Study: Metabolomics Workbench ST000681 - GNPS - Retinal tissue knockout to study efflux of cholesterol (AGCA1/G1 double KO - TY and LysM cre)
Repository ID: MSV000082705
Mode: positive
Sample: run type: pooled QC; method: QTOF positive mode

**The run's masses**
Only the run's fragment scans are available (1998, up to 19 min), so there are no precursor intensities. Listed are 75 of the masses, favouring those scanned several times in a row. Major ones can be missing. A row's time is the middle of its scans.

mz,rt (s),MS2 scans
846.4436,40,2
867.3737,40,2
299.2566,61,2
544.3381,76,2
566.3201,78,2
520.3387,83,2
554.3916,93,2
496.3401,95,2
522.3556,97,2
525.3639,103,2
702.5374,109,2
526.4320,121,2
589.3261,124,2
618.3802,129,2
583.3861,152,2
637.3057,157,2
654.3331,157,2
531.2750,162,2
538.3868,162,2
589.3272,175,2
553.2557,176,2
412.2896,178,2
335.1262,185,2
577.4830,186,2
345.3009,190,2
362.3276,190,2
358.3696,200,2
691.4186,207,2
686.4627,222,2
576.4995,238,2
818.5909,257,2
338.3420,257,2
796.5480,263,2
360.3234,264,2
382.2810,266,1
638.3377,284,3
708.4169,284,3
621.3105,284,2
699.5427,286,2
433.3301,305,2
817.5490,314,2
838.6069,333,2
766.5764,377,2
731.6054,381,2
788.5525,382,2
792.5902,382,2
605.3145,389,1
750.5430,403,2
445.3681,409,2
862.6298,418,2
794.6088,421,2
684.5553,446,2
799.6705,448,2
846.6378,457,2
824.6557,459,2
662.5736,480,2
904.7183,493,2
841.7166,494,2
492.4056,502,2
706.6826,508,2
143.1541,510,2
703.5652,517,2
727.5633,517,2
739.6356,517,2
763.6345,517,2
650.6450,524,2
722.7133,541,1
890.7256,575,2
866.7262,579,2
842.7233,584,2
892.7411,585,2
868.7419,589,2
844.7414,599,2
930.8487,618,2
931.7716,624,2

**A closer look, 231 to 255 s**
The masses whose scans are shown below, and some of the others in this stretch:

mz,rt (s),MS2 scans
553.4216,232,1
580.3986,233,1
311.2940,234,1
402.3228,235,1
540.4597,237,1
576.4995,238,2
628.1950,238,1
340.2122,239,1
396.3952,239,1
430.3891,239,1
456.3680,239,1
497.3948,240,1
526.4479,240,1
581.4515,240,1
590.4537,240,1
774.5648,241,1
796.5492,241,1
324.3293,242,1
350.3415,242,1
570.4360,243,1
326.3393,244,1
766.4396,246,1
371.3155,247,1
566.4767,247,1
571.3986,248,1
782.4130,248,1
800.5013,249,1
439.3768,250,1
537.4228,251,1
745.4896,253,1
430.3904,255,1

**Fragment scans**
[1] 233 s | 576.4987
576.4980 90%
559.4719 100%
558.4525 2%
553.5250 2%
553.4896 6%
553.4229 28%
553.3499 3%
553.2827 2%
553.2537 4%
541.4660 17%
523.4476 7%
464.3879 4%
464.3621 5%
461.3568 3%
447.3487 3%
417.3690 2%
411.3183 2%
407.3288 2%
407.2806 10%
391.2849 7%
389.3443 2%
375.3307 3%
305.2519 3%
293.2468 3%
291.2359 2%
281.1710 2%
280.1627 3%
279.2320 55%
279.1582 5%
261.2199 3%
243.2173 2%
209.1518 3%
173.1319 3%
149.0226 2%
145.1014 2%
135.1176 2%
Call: Likely formula C36H62O4 ([M+NH4]+, ion C36H66NO4+).
Assigned peaks:
279.1582: C16H23O4+
279.2320: C18H31O2+
391.2849: C24H39O4+
523.4476: C36H59O2+
559.4719: C36H63O4+
576.4980: C36H66NO4+ (precursor)

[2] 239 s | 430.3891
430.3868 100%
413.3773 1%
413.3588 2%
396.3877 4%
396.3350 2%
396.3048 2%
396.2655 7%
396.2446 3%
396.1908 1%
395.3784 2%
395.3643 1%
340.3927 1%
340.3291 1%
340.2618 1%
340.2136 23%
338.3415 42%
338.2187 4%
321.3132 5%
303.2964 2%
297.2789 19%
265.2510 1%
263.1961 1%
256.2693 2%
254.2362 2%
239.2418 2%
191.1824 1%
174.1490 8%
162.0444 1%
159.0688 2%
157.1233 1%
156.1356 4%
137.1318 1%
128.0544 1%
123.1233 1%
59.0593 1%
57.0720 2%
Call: Ion formula probably C25H52NO4+.
Assigned peaks:
174.1490: C9H20NO2+
297.2789: C19H37O2+
321.3132: C22H41O+
338.3415: C22H44NO+
430.3868: C25H52NO4+ (precursor)

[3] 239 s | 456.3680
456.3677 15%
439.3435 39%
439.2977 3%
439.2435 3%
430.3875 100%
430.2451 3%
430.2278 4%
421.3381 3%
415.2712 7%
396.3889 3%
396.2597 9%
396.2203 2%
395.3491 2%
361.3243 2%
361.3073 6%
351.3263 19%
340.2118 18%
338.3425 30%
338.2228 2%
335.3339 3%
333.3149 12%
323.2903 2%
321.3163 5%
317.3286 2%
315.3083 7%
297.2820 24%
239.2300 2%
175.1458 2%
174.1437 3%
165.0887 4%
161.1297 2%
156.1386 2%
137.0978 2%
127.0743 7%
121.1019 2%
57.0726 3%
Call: Composition C26H50NO5+; not identified further. A better scan would help confirm this. Much of the strong signal is not assigned to this ion.

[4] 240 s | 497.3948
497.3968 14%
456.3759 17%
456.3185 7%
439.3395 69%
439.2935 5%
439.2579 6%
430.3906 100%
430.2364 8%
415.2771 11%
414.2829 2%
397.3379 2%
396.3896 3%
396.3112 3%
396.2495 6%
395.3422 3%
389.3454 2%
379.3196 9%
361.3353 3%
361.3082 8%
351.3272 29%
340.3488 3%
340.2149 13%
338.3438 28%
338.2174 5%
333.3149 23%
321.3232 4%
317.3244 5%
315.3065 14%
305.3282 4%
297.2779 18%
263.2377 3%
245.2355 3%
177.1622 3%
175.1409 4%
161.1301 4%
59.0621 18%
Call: Candidate ion formulas, none certain: C28H53N2O5+ 0.23.

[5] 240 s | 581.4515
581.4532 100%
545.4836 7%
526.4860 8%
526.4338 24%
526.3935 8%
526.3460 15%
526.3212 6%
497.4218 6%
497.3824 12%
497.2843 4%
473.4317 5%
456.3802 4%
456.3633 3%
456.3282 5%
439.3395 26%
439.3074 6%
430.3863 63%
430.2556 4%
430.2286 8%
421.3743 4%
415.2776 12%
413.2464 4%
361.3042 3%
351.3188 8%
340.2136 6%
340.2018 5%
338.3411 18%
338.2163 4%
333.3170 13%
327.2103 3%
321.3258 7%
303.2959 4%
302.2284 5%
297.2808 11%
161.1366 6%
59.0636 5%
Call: Elutes with scan 1, and together they fit one molecule, C36H62O4, as [M+NH4]+ there and [M+Na]+ here. So this ion is probably C36H62NaO4+.

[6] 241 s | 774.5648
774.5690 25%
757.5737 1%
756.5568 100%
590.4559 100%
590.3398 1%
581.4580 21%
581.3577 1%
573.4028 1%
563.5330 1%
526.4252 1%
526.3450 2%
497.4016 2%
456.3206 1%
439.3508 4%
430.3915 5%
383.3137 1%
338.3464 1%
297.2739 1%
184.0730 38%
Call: Probably PC 34:2;O, C42H80NO9P, as [M+H]+.
Assigned peaks:
184.0730: C5H15NO4P+
590.4559: C32H65NO6P+
756.5568: C42H79NO8P+
774.5690: C42H81NO9P+ (precursor)

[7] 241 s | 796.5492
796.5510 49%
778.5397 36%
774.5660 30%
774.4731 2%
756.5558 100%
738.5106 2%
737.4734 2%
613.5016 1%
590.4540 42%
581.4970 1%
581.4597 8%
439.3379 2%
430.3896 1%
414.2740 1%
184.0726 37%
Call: Elutes with scan 6, and together they fit one molecule, C42H80NO9P, as [M+H]+ there and [M+Na]+ here. A weak lead: PC 34:2;O, C42H80NO9P, [M+Na]+. Another ion of the same compound would help confirm this.
Assigned peaks:
778.5397: C42H78NNaO8P+
796.5510: C42H80NNaO9P+ (precursor)

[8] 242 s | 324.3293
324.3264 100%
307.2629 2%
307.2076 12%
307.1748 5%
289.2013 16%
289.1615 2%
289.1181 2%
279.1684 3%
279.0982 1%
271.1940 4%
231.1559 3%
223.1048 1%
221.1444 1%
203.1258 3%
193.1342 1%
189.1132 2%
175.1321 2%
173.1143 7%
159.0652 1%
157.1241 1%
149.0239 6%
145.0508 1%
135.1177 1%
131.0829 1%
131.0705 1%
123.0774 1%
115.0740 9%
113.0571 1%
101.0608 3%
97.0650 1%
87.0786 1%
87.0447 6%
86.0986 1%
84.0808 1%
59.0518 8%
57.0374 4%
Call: Fragments with one fitting formula: 101.0608 C5H9O2+, 87.0447 C4H7O2+, 84.0808 C5H10N+.

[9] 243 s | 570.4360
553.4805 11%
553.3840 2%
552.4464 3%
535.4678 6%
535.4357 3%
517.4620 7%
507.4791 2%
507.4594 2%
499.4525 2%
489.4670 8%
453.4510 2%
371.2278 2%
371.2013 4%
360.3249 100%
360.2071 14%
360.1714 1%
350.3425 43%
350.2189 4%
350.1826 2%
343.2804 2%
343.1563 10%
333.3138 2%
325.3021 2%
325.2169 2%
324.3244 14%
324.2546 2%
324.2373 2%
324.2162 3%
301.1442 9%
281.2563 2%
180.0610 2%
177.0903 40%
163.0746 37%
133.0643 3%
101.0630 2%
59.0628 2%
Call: Candidate ion formulas, none certain: C32H60NO7+ 0.42.

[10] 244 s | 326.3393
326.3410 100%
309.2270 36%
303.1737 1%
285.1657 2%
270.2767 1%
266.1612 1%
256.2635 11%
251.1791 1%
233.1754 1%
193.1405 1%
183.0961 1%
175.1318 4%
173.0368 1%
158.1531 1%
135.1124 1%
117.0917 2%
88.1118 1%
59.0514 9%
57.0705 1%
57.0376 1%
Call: Likely formula C21H43NO ([M+H]+, ion C21H44NO+).

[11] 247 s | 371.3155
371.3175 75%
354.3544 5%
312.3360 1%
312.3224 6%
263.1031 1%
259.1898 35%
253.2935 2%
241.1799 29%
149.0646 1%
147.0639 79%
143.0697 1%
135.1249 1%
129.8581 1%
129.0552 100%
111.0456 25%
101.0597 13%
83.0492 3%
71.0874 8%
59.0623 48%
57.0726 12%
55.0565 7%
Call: Likely formula C22H42O4 ([M+H]+, ion C22H43O4+).
Assigned peaks:
101.0597: C5H9O2+
129.0552: C6H9O3+
147.0639: C6H11O4+
241.1799: C14H25O3+
259.1898: C14H27O4+
371.3175: C22H43O4+ (precursor)

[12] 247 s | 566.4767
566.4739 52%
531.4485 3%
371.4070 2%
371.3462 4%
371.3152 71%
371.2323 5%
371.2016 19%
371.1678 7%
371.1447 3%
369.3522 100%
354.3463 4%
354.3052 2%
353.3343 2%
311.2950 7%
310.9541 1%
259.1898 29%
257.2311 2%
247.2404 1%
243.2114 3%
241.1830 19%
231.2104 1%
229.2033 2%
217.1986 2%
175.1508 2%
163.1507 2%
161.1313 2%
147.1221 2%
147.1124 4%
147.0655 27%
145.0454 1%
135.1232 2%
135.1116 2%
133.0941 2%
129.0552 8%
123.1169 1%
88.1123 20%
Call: Fragments with one fitting formula: 129.0552 C6H9O3+, 88.1123 C5H14N+.

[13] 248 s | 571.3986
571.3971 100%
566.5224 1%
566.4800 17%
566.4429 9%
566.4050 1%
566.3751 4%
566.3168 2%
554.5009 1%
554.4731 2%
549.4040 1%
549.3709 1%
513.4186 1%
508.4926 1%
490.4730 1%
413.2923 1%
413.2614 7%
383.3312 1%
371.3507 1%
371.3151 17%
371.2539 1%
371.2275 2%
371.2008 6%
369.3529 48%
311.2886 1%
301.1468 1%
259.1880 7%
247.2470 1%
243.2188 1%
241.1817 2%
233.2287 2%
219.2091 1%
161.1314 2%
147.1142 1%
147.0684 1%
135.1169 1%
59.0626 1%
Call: Ion formula probably C33H56NaO6+. Class: Steroids and steroid derivatives.
Possible structures for C33H56O6 [M+Na]+ (probability):
0.39 cholesteryl galactoside, CC(C)CCCC(C)C1CCC2C3CC=C4CC(OC5OC(CO)C(O)C(O)C5O)CCC4(C)C3CCC12C
0.61 other
Assigned peaks:
369.3529: C27H45+
371.3151: C22H43O4+
571.3971: C33H56NaO6+ (precursor)

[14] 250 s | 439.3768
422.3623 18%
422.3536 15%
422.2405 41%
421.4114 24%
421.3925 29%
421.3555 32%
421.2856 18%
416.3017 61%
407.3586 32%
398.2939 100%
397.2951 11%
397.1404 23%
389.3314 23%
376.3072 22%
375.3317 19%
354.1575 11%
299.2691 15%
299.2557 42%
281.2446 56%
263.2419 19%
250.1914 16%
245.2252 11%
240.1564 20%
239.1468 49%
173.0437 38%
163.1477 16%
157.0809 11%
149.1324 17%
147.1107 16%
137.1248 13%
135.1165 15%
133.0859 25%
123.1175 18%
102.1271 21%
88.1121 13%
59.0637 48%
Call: Fragments with one fitting formula: 163.1477 C12H19+, 149.1324 C11H17+, 135.1165 C10H15+, 123.1175 C9H15+, 102.1271 C6H16N+, 88.1121 C5H14N+.

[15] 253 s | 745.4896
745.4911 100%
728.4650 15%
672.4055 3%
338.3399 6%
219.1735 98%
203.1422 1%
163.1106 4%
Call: Tentatively CC(C)(C)c1cc(Cn2c(=O)n(Cc3cc(C(C)(C)C)c(O)c(C(C)(C)C)c3)c(=O)n(Cc3cc(C(C)(C)C)c(O)c(C(C)(C)C)c3)c2=O)ccc1O (C44H61N3O6, [M+NH4]+). Class: Benzene and substituted derivatives.
Possible structures for C44H61N3O6 [M+NH4]+ (probability):
0.67 CC(C)(C)c1cc(Cn2c(=O)n(Cc3cc(C(C)(C)C)c(O)c(C(C)(C)C)c3)c(=O)n(Cc3cc(C(C)(C)C)c(O)c(C(C)(C)C)c3)c2=O)ccc1O
0.33 other
Assigned peaks:
163.1106: C11H15O+
219.1735: C15H23O+
728.4650: C44H62N3O6+
745.4911: C44H65N4O6+ (precursor)

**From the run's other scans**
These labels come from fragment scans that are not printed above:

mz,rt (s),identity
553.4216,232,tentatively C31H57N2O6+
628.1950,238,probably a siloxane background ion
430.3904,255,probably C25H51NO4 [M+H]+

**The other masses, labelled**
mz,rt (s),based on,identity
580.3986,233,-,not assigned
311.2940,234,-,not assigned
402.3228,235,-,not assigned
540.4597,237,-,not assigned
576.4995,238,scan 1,probably C36H62O4 [M+NH4]+
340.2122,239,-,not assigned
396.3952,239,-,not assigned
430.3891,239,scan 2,tentatively C25H52NO4+
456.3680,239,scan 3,probably C26H50NO5+ (the spectrum may be mixed)
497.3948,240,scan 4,not assigned
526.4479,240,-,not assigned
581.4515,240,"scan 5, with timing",probably [M+Na]+ of the molecule that gives 576.4995 (C36H62O4)
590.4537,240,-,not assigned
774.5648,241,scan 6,"likely PC 34:2;O, C42H80NO9P [M+H]+"
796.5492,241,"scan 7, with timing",probably [M+Na]+ of the molecule that gives 774.5648 (likely PC 34:2;O)
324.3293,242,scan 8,not assigned
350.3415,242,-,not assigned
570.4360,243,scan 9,not assigned
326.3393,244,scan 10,probably C21H43NO [M+H]+
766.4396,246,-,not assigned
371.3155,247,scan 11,probably C22H42O4 [M+H]+
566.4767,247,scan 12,not assigned
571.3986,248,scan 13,tentatively C33H56NaO6+
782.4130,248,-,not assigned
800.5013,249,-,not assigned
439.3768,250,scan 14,not assigned
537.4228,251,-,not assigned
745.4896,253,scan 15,"tentatively CC(C)(C)c1cc(Cn2c(=O)n(Cc3cc(C(C)(C)C)c(O)c(C(C)(C)C)c3)c(=O)n(Cc3cc(C(C)(C)C)c(O)c(C(C)(C)C)c3)c2=O)ccc1O, C44H61N3O6 [M+NH4]+, usually a lab contaminant"

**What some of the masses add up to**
- At 238 s, 2 masses probably come from one molecule, C36H62O4: 576.4995 [M+NH4]+ and 581.4515 [M+Na]+.
- At 241 s, 2 masses probably come from one molecule, likely PC 34:2;O (C42H80NO9P): 774.5648 [M+H]+ and 796.5492 [M+Na]+.